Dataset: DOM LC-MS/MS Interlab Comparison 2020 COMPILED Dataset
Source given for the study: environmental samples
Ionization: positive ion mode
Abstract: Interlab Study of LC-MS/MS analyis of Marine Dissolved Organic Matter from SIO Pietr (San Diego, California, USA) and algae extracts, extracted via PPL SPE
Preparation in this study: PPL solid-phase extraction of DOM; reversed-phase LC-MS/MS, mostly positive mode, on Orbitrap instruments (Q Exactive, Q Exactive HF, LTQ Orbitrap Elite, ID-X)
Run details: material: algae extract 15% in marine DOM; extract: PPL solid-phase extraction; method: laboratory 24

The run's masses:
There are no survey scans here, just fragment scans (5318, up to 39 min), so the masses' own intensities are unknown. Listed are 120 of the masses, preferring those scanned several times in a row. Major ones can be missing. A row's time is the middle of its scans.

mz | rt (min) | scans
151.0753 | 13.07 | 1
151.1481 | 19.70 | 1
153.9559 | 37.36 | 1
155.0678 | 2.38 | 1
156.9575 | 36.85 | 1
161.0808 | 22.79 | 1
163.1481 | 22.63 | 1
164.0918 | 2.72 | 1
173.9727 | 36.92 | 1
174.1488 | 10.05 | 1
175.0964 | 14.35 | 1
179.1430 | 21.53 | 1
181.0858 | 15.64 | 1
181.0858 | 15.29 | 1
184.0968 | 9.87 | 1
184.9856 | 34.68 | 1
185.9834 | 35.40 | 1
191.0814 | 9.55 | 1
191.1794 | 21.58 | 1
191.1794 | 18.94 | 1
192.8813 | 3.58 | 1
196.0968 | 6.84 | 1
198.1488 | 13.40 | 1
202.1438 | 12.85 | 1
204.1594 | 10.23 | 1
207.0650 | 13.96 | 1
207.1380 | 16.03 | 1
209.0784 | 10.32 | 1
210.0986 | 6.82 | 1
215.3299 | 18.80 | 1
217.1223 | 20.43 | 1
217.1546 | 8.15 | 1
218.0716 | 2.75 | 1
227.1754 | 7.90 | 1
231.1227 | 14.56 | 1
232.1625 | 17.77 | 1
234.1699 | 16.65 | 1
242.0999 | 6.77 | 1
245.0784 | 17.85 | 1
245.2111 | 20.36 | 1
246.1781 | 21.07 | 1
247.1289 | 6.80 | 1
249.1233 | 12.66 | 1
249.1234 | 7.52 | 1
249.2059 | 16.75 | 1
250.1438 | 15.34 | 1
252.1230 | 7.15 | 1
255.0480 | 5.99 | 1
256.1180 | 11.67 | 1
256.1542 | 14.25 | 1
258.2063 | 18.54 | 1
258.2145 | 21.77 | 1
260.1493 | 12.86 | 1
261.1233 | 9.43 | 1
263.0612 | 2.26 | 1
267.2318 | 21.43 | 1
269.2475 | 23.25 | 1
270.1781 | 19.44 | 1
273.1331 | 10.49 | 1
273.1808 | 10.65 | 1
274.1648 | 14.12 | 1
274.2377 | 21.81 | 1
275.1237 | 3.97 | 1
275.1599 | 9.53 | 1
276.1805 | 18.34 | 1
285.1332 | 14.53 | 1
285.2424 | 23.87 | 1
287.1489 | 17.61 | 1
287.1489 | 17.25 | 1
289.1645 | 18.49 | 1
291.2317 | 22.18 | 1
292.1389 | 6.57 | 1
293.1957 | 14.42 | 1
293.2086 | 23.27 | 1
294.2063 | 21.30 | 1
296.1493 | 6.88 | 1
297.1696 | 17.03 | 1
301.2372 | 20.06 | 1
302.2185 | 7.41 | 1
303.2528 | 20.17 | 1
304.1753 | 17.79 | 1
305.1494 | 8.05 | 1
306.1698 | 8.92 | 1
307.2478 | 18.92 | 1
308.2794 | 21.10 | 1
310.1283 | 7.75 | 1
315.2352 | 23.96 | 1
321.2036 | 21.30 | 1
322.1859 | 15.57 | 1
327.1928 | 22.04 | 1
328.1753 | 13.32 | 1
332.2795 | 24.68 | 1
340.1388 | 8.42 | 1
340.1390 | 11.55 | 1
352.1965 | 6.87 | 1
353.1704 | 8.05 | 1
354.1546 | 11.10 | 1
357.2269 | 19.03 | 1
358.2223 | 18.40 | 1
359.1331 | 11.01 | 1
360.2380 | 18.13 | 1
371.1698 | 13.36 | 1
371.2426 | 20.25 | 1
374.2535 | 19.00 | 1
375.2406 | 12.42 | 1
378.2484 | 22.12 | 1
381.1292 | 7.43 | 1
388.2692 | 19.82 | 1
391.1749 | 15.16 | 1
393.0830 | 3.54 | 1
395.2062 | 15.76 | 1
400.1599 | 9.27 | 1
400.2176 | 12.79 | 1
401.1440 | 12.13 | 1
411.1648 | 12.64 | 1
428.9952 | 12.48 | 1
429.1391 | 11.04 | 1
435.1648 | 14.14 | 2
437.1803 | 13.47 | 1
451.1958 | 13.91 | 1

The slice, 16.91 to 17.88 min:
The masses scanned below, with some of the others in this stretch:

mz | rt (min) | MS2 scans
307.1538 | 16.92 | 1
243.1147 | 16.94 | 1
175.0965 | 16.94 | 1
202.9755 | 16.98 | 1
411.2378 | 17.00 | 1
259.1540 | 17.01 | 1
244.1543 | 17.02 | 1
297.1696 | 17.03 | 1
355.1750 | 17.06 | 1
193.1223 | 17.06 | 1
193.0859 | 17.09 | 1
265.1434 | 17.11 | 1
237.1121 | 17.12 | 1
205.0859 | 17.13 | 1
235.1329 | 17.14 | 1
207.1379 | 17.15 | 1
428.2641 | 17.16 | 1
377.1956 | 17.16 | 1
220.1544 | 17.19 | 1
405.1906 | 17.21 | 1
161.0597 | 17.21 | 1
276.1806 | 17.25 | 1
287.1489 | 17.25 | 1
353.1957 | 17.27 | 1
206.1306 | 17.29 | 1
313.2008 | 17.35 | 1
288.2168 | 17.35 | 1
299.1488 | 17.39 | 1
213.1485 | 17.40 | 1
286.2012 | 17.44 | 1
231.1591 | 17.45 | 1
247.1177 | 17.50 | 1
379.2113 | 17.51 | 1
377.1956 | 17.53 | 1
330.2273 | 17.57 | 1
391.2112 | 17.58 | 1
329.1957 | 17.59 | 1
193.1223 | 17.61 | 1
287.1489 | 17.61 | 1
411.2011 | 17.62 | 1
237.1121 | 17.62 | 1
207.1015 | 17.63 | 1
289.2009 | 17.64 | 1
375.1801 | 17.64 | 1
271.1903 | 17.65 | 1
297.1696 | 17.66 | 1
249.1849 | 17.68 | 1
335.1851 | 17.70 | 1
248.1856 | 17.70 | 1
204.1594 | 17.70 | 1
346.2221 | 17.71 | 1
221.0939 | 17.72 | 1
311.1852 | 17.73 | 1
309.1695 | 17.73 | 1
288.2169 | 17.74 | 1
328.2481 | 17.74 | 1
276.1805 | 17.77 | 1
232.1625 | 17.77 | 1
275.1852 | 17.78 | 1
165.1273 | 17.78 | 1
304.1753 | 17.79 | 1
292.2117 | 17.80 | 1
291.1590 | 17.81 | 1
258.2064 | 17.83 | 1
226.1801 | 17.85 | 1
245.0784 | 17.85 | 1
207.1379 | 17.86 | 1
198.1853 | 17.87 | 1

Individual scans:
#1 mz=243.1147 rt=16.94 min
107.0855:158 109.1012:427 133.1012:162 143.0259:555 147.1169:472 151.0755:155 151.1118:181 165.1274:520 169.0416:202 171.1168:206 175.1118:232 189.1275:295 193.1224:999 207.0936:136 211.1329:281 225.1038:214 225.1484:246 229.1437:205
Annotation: Composition C13H20ClO2+; not identified further. Estimated probability 0.91.
Annotated peaks:
- m/z 225.1038 C13H18ClO+
- m/z 207.0936 C13H16Cl+
- m/z 193.1224 C12H17O2+
- m/z 189.1275 C13H17O+
- m/z 175.1118 C12H15O+
- m/z 171.1168 C13H15+
- m/z 169.0416 C9H10ClO+
- m/z 165.1274 C11H17O+
- m/z 151.1118 C10H15O+
- m/z 151.0755 C9H11O2+
- m/z 147.1169 C11H15+
- m/z 143.0259 C7H8ClO+
- m/z 133.1012 C10H13+
- m/z 109.1012 C8H13+
- m/z 107.0855 C8H11+

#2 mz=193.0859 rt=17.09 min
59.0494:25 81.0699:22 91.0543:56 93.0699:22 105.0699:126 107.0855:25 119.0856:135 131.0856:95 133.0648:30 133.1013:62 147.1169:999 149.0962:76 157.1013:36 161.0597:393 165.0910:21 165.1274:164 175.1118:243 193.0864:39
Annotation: Composition C11H13O3+; not identified further. Possibly formed in the source. Some main peaks are unassigned, so the spectrum may be mixed.

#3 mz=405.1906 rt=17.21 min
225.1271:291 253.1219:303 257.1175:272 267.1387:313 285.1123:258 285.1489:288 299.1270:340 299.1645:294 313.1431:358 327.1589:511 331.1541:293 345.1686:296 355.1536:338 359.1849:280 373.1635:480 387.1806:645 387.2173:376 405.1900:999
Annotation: Likely formula C22H28O7 ([M+H]+, ion C22H29O7+). Estimated probability 0.88.
Annotated peaks:
- m/z 405.1900 precursor
- m/z 387.1806 C22H27O6+
- m/z 359.1849 C21H27O5+
- m/z 355.1536 C21H23O5+
- m/z 331.1541 C19H23O5+
- m/z 327.1589 C20H23O4+
- m/z 313.1431 C19H21O4+
- m/z 299.1645 C19H23O3+
- m/z 299.1270 C18H19O4+
- m/z 285.1489 C18H21O3+
- m/z 285.1123 C17H17O4+
- m/z 267.1387 C18H19O2+
- m/z 257.1175 C16H17O3+
- m/z 253.1219 C17H17O2+
- m/z 225.1271 C16H17O+

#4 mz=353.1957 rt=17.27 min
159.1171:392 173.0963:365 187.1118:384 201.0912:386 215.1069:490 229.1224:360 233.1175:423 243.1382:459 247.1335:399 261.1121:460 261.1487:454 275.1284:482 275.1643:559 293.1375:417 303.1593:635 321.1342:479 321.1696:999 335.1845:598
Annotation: Likely formula C19H28O6 ([M+H]+, ion C19H29O6+). Estimated probability 0.86.
Annotated peaks:
- m/z 335.1845 C19H27O5+
- m/z 321.1696 C18H25O5+
- m/z 303.1593 C18H23O4+
- m/z 275.1643 C17H23O3+
- m/z 275.1284 C16H19O4+
- m/z 261.1487 C16H21O3+
- m/z 247.1335 C15H19O3+
- m/z 243.1382 C16H19O2+
- m/z 233.1175 C14H17O3+
- m/z 187.1118 C13H15O+
- m/z 173.0963 C12H13O+
- m/z 159.1171 C12H15+

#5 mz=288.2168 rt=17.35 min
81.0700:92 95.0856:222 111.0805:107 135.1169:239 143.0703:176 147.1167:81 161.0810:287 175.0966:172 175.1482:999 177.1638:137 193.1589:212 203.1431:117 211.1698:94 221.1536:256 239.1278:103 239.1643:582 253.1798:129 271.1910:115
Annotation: Composition C15H30NO4+; not identified further. Estimated probability 1.00.
Annotated peaks:
- m/z 271.1910 C15H27O4+
- m/z 253.1798 C15H25O3+
- m/z 239.1643 C14H23O3+
- m/z 221.1536 C14H21O2+
- m/z 211.1698 C13H23O2+
- m/z 203.1431 C14H19O+
- m/z 193.1589 C13H21O+
- m/z 177.1638 C13H21+
- m/z 175.1482 C13H19+
- m/z 175.0966 C8H15O4+
- m/z 161.0810 C7H13O4+
- m/z 147.1167 C11H15+
- m/z 143.0703 C7H11O3+
- m/z 135.1169 C10H15+
- m/z 111.0805 C7H11O+
- m/z 95.0856 C7H11+
- m/z 81.0700 C6H9+

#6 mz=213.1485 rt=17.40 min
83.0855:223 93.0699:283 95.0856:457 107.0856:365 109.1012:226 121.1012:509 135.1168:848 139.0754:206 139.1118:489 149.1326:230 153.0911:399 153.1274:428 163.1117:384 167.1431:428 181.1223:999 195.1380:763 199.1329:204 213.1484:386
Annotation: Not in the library, but it fragments like Methyl jasmonate (CCC=CCC1C(=O)CCC1CC(=O)OC) offset by -12.0000 = -C. Ion C12H21O3+, neutral C12H20O3. The formula is firmer than the structure.
Annotated peaks:
- m/z 213.1484 precursor
- m/z 195.1380 C12H19O2+
- m/z 181.1223 C11H17O2+
- m/z 163.1117 C11H15O+
- m/z 153.1274 C10H17O+
- m/z 153.0911 C9H13O2+
- m/z 149.1326 C11H17+
- m/z 139.1118 C9H15O+
- m/z 139.0754 C8H11O2+
- m/z 135.1168 C10H15+
- m/z 121.1012 C9H13+
- m/z 109.1012 C8H13+
- m/z 107.0856 C8H11+
- m/z 95.0856 C7H11+
- m/z 93.0699 C7H9+
- m/z 83.0855 C6H11+

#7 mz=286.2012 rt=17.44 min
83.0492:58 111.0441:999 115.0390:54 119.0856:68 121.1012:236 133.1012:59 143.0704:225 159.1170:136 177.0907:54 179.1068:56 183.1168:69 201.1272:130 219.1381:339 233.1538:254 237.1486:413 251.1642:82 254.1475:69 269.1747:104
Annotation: Composition C15H28NO4+; not identified further. Estimated probability 1.00.
Annotated peaks:
- m/z 269.1747 C15H25O4+
- m/z 251.1642 C15H23O3+
- m/z 237.1486 C14H21O3+
- m/z 233.1538 C15H21O2+
- m/z 219.1381 C14H19O2+
- m/z 201.1272 C14H17O+
- m/z 183.1168 C14H15+
- m/z 159.1170 C12H15+
- m/z 143.0704 C7H11O3+
- m/z 133.1012 C10H13+
- m/z 121.1012 C9H13+
- m/z 119.0856 C9H11+
- m/z 115.0390 C5H7O3+
- m/z 111.0441 C6H7O2+
- m/z 83.0492 C5H7O+

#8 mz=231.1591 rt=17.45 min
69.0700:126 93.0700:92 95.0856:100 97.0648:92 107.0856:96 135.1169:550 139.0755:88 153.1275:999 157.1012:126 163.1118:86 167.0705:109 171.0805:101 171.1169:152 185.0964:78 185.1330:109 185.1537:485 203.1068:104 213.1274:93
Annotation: Likely formula C12H22O4 ([M+H]+, ion C12H23O4+). Estimated probability 0.95.
Annotated peaks:
- m/z 185.1537 C11H21O2+
- m/z 163.1118 C11H15O+
- m/z 153.1275 C10H17O+
- m/z 135.1169 C10H15+
- m/z 107.0856 C8H11+
- m/z 97.0648 C6H9O+
- m/z 95.0856 C7H11+
- m/z 93.0700 C7H9+
- m/z 69.0700 C5H9+

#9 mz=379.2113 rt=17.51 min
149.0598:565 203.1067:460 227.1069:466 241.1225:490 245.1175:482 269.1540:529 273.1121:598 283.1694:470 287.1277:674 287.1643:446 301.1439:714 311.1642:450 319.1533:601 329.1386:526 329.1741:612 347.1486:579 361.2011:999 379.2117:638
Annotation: Composition C21H31O6+; not identified further. Estimated probability 0.99.
Annotated peaks:
- m/z 379.2117 precursor
- m/z 361.2011 C21H29O5+
- m/z 329.1741 C20H25O4+
- m/z 319.1533 C18H23O5+
- m/z 311.1642 C20H23O3+
- m/z 301.1439 C18H21O4+
- m/z 287.1643 C18H23O3+
- m/z 283.1694 C19H23O2+
- m/z 269.1540 C18H21O2+
- m/z 245.1175 C15H17O3+
- m/z 203.1067 C13H15O2+
- m/z 149.0598 C9H9O2+

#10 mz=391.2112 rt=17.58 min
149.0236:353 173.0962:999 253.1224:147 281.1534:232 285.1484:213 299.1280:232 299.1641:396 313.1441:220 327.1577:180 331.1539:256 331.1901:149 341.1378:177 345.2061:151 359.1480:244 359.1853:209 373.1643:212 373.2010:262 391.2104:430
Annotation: Composition C22H31O6+; not identified further. Estimated probability 1.00. Class: Prenol lipids.
Annotated peaks:
- m/z 391.2104 precursor
- m/z 373.2010 C22H29O5+
- m/z 359.1853 C21H27O5+
- m/z 345.2061 C21H29O4+
- m/z 331.1901 C20H27O4+
- m/z 331.1539 C19H23O5+
- m/z 313.1441 C19H21O4+
- m/z 299.1641 C19H23O3+
- m/z 285.1484 C18H21O3+
- m/z 281.1534 C19H21O2+
- m/z 173.0962 C12H13O+
- m/z 149.0236 C8H5O3+

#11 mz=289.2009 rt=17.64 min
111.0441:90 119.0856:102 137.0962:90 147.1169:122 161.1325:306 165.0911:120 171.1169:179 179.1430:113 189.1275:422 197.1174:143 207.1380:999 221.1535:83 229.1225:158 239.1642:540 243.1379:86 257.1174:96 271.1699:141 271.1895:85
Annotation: Likely formula C15H28O5 ([M+H]+, ion C15H29O5+). Estimated probability 0.97.
Annotated peaks:
- m/z 239.1642 C14H23O3+
- m/z 221.1535 C14H21O2+
- m/z 207.1380 C13H19O2+
- m/z 189.1275 C13H17O+
- m/z 179.1430 C12H19O+
- m/z 171.1169 C13H15+
- m/z 161.1325 C12H17+
- m/z 147.1169 C11H15+
- m/z 137.0962 C9H13O+
- m/z 119.0856 C9H11+
- m/z 111.0441 C6H7O2+

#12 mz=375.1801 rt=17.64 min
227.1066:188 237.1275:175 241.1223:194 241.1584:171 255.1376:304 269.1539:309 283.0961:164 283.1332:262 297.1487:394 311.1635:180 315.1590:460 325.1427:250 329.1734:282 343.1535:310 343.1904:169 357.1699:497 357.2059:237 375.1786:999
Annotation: Composition C21H27O6+; not identified further. Estimated probability 0.99.
Chance of each structure for C21H26O6 [M+H]+:
- Picrasin b, COC1=C(C)C2CC(=O)OC3CC4C(C)=CC(O)C(=O)C4(C)C(C1=O)C32C (0.06)
- COC1=CC(C)C2CC3OC(=O)CC4C(C)=C(OC)C(=O)C(C34)C2(C)C1=O (0.04)
- not listed (0.90)
Annotated peaks:
- m/z 375.1786 precursor
- m/z 357.1699 C21H25O5+
- m/z 343.1535 C20H23O5+
- m/z 325.1427 C20H21O4+
- m/z 315.1590 C19H23O4+
- m/z 311.1635 C20H23O3+
- m/z 297.1487 C19H21O3+
- m/z 283.1332 C18H19O3+
- m/z 269.1539 C18H21O2+
- m/z 255.1376 C17H19O2+
- m/z 241.1584 C17H21O+
- m/z 241.1223 C16H17O2+
- m/z 237.1275 C17H17O+
- m/z 227.1066 C15H15O2+

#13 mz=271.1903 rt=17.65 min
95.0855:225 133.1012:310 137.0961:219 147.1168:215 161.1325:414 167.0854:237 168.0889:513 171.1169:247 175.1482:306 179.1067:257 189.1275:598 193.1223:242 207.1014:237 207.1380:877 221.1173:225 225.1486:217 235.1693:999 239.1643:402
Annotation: Composition C15H27O4+; not identified further. Estimated probability 1.00.
Annotated peaks:
- m/z 239.1643 C14H23O3+
- m/z 235.1693 C15H23O2+
- m/z 225.1486 C13H21O3+
- m/z 207.1380 C13H19O2+
- m/z 193.1223 C12H17O2+
- m/z 189.1275 C13H17O+
- m/z 175.1482 C13H19+
- m/z 171.1169 C13H15+
- m/z 161.1325 C12H17+
- m/z 147.1168 C11H15+
- m/z 137.0961 C9H13O+
- m/z 133.1012 C10H13+
- m/z 95.0855 C7H11+

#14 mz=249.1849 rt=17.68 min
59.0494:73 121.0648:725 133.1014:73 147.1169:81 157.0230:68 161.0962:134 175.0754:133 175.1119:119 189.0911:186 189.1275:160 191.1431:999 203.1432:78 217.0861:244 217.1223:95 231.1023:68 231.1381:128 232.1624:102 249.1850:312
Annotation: Composition C16H25O2+; not identified further. Estimated probability 0.99.
Annotated peaks:
- m/z 249.1850 precursor
- m/z 203.1432 C14H19O+
- m/z 191.1431 C13H19O+
- m/z 189.1275 C13H17O+
- m/z 175.1119 C12H15O+
- m/z 161.0962 C11H13O+
- m/z 147.1169 C11H15+
- m/z 133.1014 C10H13+
- m/z 121.0648 C8H9O+
- m/z 59.0494 C3H7O+

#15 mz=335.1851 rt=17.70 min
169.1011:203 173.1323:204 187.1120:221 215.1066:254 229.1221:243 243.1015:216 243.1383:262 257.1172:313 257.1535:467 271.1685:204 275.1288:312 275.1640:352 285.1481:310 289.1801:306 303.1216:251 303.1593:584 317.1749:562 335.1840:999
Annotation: Composition C19H27O5+; not identified further. Estimated probability 1.00.
Annotated peaks:
- m/z 335.1840 precursor
- m/z 317.1749 C19H25O4+
- m/z 303.1593 C18H23O4+
- m/z 289.1801 C18H25O3+
- m/z 285.1481 C18H21O3+
- m/z 275.1640 C17H23O3+
- m/z 275.1288 C16H19O4+
- m/z 271.1685 C18H23O2+
- m/z 257.1535 C17H21O2+
- m/z 257.1172 C16H17O3+
- m/z 243.1383 C16H19O2+
- m/z 229.1221 C15H17O2+
- m/z 215.1066 C14H15O2+
- m/z 187.1120 C13H15O+
- m/z 173.1323 C13H17+
- m/z 169.1011 C13H13+

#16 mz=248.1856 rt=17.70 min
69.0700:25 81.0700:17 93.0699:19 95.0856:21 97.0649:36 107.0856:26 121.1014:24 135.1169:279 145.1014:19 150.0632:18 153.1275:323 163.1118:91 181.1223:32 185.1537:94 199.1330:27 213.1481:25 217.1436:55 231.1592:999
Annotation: Likely formula C12H22O4 ([M+NH4]+, ion C12H26NO4+). Estimated probability 0.99.
Annotated peaks:
- m/z 231.1592 C12H23O4+
- m/z 217.1436 C11H21O4+
- m/z 185.1537 C11H21O2+
- m/z 163.1118 C11H15O+
- m/z 153.1275 C10H17O+
- m/z 135.1169 C10H15+

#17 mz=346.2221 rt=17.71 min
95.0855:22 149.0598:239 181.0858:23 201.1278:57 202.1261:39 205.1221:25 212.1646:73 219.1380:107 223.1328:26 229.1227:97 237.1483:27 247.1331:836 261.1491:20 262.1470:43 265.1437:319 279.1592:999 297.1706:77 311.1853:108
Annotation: Composition C17H32NO6+; not identified further. Estimated probability 1.00.
Annotated peaks:
- m/z 311.1853 C17H27O5+
- m/z 297.1706 C16H25O5+
- m/z 279.1592 C16H23O4+
- m/z 265.1437 C15H21O4+
- m/z 247.1331 C15H19O3+
- m/z 229.1227 C15H17O2+
- m/z 219.1380 C14H19O2+
- m/z 212.1646 C12H22NO2+
- m/z 201.1278 C14H17O+
- m/z 149.0598 C9H9O2+

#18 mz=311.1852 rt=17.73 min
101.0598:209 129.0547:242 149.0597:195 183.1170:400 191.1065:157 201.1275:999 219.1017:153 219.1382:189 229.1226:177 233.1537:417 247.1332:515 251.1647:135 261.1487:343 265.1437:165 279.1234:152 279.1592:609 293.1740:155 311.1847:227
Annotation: Composition C17H27O5+; not identified further. Estimated probability 0.99.
Annotated peaks:
- m/z 311.1847 precursor
- m/z 293.1740 C17H25O4+
- m/z 279.1592 C16H23O4+
- m/z 265.1437 C15H21O4+
- m/z 261.1487 C16H21O3+
- m/z 251.1647 C15H23O3+
- m/z 247.1332 C15H19O3+
- m/z 233.1537 C15H21O2+
- m/z 229.1226 C15H17O2+
- m/z 219.1382 C14H19O2+
- m/z 201.1275 C14H17O+
- m/z 191.1065 C12H15O2+
- m/z 183.1170 C14H15+
- m/z 149.0597 C9H9O2+
- m/z 129.0547 C6H9O3+
- m/z 101.0598 C5H9O2+

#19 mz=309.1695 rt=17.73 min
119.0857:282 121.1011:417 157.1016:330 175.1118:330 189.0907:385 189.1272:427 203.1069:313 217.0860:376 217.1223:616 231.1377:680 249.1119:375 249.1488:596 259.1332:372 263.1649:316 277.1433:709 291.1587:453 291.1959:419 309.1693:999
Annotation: Composition C17H25O5+; not identified further. Estimated probability 1.00.
Annotated peaks:
- m/z 309.1693 precursor
- m/z 291.1587 C17H23O4+
- m/z 277.1433 C16H21O4+
- m/z 263.1649 C16H23O3+
- m/z 259.1332 C16H19O3+
- m/z 249.1488 C15H21O3+
- m/z 249.1119 C14H17O4+
- m/z 231.1377 C15H19O2+
- m/z 217.1223 C14H17O2+
- m/z 203.1069 C13H15O2+
- m/z 189.1272 C13H17O+
- m/z 189.0907 C12H13O2+
- m/z 175.1118 C12H15O+
- m/z 157.1016 C12H13+
- m/z 121.1011 C9H13+
- m/z 119.0857 C9H11+

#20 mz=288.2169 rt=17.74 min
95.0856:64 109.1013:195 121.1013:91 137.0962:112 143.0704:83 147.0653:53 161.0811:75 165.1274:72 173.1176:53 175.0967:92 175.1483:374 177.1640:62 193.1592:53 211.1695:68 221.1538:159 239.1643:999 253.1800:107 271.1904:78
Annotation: Composition C15H30NO4+; not identified further. Estimated probability 1.00.
Annotated peaks:
- m/z 271.1904 C15H27O4+
- m/z 253.1800 C15H25O3+
- m/z 239.1643 C14H23O3+
- m/z 221.1538 C14H21O2+
- m/z 211.1695 C13H23O2+
- m/z 193.1592 C13H21O+
- m/z 177.1640 C13H21+
- m/z 175.1483 C13H19+
- m/z 175.0967 C8H15O4+
- m/z 173.1176 C9H17O3+
- m/z 161.0811 C7H13O4+
- m/z 147.0653 C6H11O4+
- m/z 143.0704 C7H11O3+
- m/z 137.0962 C9H13O+
- m/z 121.1013 C9H13+
- m/z 109.1013 C8H13+
- m/z 95.0856 C7H11+

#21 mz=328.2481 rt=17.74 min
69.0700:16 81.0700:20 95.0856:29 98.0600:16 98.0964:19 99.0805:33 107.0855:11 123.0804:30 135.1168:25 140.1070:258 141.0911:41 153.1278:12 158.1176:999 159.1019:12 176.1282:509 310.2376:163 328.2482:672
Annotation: C18H33NO4, [M+H]+: CC(C)CC1NC(=O)CCCCCCCC(C)OC(=O)CC1O or an isomer (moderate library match).
Annotated peaks:
- m/z 328.2482 precursor
- m/z 310.2376 C18H32NO3+
- m/z 176.1282 C8H18NO3+
- m/z 158.1176 C8H16NO2+
- m/z 140.1070 C8H14NO+
- m/z 135.1168 C10H15+
- m/z 123.0804 C8H11O+
- m/z 107.0855 C8H11+

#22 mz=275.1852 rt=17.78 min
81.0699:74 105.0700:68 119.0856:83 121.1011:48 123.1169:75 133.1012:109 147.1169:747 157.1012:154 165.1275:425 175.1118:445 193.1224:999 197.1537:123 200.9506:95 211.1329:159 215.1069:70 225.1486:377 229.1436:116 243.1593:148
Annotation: Likely formula C14H26O5 ([M+H]+, ion C14H27O5+). Estimated probability 1.00. Class: Fatty Acyls.
Chance of each structure for C14H26O5 [M+H]+:
- dimethyl 3-hydroxydodecanedioate, COC(=O)CCCCCCCCC(O)CC(=O)OC (0.18)
- not listed (0.82)
Annotated peaks:
- m/z 243.1593 C13H23O4+
- m/z 229.1436 C12H21O4+
- m/z 225.1486 C13H21O3+
- m/z 211.1329 C12H19O3+
- m/z 197.1537 C12H21O2+
- m/z 193.1224 C12H17O2+
- m/z 175.1118 C12H15O+
- m/z 165.1275 C11H17O+
- m/z 157.1012 C12H13+
- m/z 147.1169 C11H15+
- m/z 133.1012 C10H13+
- m/z 123.1169 C9H15+
- m/z 121.1011 C9H13+
- m/z 119.0856 C9H11+
- m/z 105.0700 C8H9+
- m/z 81.0699 C6H9+

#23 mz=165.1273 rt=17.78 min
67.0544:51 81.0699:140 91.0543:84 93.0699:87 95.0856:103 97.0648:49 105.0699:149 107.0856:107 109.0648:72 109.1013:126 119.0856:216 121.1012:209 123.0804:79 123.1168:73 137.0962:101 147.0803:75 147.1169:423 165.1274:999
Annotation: Composition C11H17O+; not identified further. Estimated probability 1.00. Class: Organooxygen compounds.
Annotated peaks:
- m/z 165.1274 precursor
- m/z 147.1169 C11H15+
- m/z 137.0962 C9H13O+
- m/z 123.1168 C9H15+
- m/z 123.0804 C8H11O+
- m/z 121.1012 C9H13+
- m/z 119.0856 C9H11+
- m/z 109.1013 C8H13+
- m/z 109.0648 C7H9O+
- m/z 107.0856 C8H11+
- m/z 105.0699 C8H9+
- m/z 97.0648 C6H9O+
- m/z 95.0856 C7H11+
- m/z 93.0699 C7H9+
- m/z 91.0543 C7H7+
- m/z 81.0699 C6H9+
- m/z 67.0544 C5H7+

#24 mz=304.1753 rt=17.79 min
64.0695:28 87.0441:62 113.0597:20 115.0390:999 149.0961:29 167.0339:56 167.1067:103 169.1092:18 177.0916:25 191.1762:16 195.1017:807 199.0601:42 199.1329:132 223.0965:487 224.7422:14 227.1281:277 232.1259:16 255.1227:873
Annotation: Likely formula C14H22O6 ([M+NH4]+, ion C14H26NO6+). Estimated probability 0.99.
Annotated peaks:
- m/z 255.1227 C13H19O5+
- m/z 227.1281 C12H19O4+
- m/z 223.0965 C12H15O4+
- m/z 199.1329 C11H19O3+
- m/z 195.1017 C11H15O3+
- m/z 167.1067 C10H15O2+
- m/z 167.0339 C8H7O4+
- m/z 115.0390 C5H7O3+
- m/z 87.0441 C4H7O2+

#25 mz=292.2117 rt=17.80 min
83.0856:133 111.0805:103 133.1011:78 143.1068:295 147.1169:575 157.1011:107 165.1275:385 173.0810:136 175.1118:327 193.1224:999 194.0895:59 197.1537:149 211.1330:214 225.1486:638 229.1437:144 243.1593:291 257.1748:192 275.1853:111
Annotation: Elutes with scan 22, and the two masses fit one molecule, C14H26O5, as [M+H]+ there and [M+NH4]+ here. That would make the ion C14H30NO5+.
Annotated peaks:
- m/z 275.1853 C14H27O5+
- m/z 257.1748 C14H25O4+
- m/z 243.1593 C13H23O4+
- m/z 229.1437 C12H21O4+
- m/z 225.1486 C13H21O3+
- m/z 211.1330 C12H19O3+
- m/z 197.1537 C12H21O2+
- m/z 193.1224 C12H17O2+
- m/z 175.1118 C12H15O+
- m/z 165.1275 C11H17O+
- m/z 157.1011 C12H13+
- m/z 147.1169 C11H15+
- m/z 143.1068 C8H15O2+
- m/z 133.1011 C10H13+
- m/z 111.0805 C7H11O+
- m/z 83.0856 C6H11+

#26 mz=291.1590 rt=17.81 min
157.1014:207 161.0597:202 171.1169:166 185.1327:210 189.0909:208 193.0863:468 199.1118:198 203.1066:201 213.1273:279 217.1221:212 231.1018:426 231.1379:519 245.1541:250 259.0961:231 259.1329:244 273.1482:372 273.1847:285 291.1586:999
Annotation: Composition C17H23O4+; not identified further. Estimated probability 1.00.
Annotated peaks:
- m/z 291.1586 precursor
- m/z 273.1482 C17H21O3+
- m/z 259.1329 C16H19O3+
- m/z 245.1541 C16H21O2+
- m/z 231.1379 C15H19O2+
- m/z 231.1018 C14H15O3+
- m/z 217.1221 C14H17O2+
- m/z 213.1273 C15H17O+
- m/z 203.1066 C13H15O2+
- m/z 199.1118 C14H15O+
- m/z 193.0863 C11H13O3+
- m/z 189.0909 C12H13O2+
- m/z 185.1327 C14H17+
- m/z 171.1169 C13H15+
- m/z 161.0597 C10H9O2+
- m/z 157.1014 C12H13+

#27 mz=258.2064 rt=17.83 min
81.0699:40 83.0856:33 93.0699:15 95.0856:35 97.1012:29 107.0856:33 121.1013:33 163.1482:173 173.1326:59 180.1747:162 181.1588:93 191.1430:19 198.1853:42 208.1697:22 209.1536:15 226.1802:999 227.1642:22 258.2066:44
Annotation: Composition C14H28NO3+; not identified further. Estimated probability 1.00.
Annotated peaks:
- m/z 258.2066 precursor
- m/z 226.1802 C13H24NO2+
- m/z 198.1853 C12H24NO+
- m/z 181.1588 C12H21O+
- m/z 180.1747 C12H22N+
- m/z 173.1326 C13H17+
- m/z 163.1482 C12H19+
- m/z 81.0699 C6H9+

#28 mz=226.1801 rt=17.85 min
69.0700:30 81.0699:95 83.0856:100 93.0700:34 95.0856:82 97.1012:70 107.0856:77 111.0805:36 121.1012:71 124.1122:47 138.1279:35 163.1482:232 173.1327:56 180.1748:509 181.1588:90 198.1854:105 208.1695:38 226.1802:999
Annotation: Composition C13H24NO2+; not identified further. Estimated probability 1.00.
Annotated peaks:
- m/z 226.1802 precursor
- m/z 208.1695 C13H22NO+
- m/z 198.1854 C12H24NO+
- m/z 181.1588 C12H21O+
- m/z 180.1748 C12H22N+
- m/z 173.1327 C13H17+
- m/z 163.1482 C12H19+
- m/z 138.1279 C9H16N+
- m/z 124.1122 C8H14N+
- m/z 121.1012 C9H13+
- m/z 111.0805 C7H11O+
- m/z 107.0856 C8H11+
- m/z 97.1012 C7H13+
- m/z 95.0856 C7H11+
- m/z 93.0700 C7H9+
- m/z 83.0856 C6H11+
- m/z 81.0699 C6H9+
- m/z 69.0700 C5H9+

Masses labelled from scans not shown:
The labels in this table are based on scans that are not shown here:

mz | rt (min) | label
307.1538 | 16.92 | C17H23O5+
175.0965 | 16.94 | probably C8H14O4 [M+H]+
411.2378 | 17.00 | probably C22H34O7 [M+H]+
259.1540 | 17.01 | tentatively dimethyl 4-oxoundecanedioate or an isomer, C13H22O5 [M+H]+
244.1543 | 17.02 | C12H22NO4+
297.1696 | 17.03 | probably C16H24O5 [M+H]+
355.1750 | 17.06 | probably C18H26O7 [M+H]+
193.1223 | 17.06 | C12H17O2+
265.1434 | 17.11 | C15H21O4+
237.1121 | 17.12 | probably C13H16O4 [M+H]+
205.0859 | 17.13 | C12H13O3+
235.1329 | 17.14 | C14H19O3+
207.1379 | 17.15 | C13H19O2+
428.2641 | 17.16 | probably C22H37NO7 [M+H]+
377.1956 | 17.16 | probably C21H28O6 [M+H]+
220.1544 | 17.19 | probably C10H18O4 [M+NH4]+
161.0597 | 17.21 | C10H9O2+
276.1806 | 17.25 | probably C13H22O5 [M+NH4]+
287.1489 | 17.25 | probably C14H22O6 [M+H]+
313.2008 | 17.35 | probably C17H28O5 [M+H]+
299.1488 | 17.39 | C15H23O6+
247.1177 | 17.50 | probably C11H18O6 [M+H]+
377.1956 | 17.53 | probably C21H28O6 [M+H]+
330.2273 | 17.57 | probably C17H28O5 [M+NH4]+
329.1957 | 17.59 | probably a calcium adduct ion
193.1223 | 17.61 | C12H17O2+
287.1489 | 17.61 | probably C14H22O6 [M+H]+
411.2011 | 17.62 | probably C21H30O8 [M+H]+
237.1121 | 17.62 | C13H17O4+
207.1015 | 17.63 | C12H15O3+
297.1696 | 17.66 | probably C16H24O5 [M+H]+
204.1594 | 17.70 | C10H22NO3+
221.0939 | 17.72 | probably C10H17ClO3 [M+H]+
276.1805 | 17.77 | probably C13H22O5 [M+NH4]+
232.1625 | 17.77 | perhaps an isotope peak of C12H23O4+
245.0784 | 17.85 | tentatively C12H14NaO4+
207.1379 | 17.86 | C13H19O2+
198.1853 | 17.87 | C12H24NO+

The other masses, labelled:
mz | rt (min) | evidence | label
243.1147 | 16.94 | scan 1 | C13H20ClO2+
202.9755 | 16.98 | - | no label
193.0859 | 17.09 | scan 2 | probably C11H13O3+ (the spectrum may be mixed)
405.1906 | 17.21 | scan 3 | probably C22H28O7 [M+H]+
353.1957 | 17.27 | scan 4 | probably C19H28O6 [M+H]+
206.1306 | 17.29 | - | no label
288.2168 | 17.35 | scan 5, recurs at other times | C15H30NO4+ (perhaps background, or a peak's tail)
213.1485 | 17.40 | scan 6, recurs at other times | C12H21O3+ (perhaps background, or a peak's tail)
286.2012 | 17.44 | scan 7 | C15H28NO4+
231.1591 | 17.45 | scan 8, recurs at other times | probably C12H22O4 [M+H]+ (perhaps background, or a peak's tail)
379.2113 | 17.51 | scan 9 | C21H31O6+
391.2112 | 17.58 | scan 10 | C22H31O6+
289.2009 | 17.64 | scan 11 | probably C15H28O5 [M+H]+
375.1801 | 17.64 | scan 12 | C21H27O6+
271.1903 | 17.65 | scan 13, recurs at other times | C15H27O4+ (perhaps background, or a peak's tail)
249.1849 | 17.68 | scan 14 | C16H25O2+
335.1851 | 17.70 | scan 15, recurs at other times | C19H27O5+ (perhaps background, or a peak's tail)
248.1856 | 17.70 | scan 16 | probably C12H22O4 [M+NH4]+
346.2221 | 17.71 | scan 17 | C17H32NO6+
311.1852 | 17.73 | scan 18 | C17H27O5+
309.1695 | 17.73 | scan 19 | C17H25O5+
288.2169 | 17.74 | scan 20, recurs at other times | C15H30NO4+ (perhaps background, or a peak's tail)
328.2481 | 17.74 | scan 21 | tentatively CC(C)CC1NC(=O)CCCCCCCC(C)OC(=O)CC1O or an isomer, C18H33NO4 [M+H]+
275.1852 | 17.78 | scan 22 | probably C14H26O5 [M+H]+
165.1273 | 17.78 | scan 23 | C11H17O+
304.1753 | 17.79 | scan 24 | probably C14H22O6 [M+NH4]+
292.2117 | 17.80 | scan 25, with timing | probably [M+NH4]+ of the molecule that gives 275.1852 (C14H26O5)
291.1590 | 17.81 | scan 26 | C17H23O4+
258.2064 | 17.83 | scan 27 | C14H28NO3+
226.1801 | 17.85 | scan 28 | C13H24NO2+

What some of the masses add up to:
- At 17.78 min, 2 masses probably come from one molecule, C14H26O5: 275.1852 [M+H]+ and 292.2117 [M+NH4]+.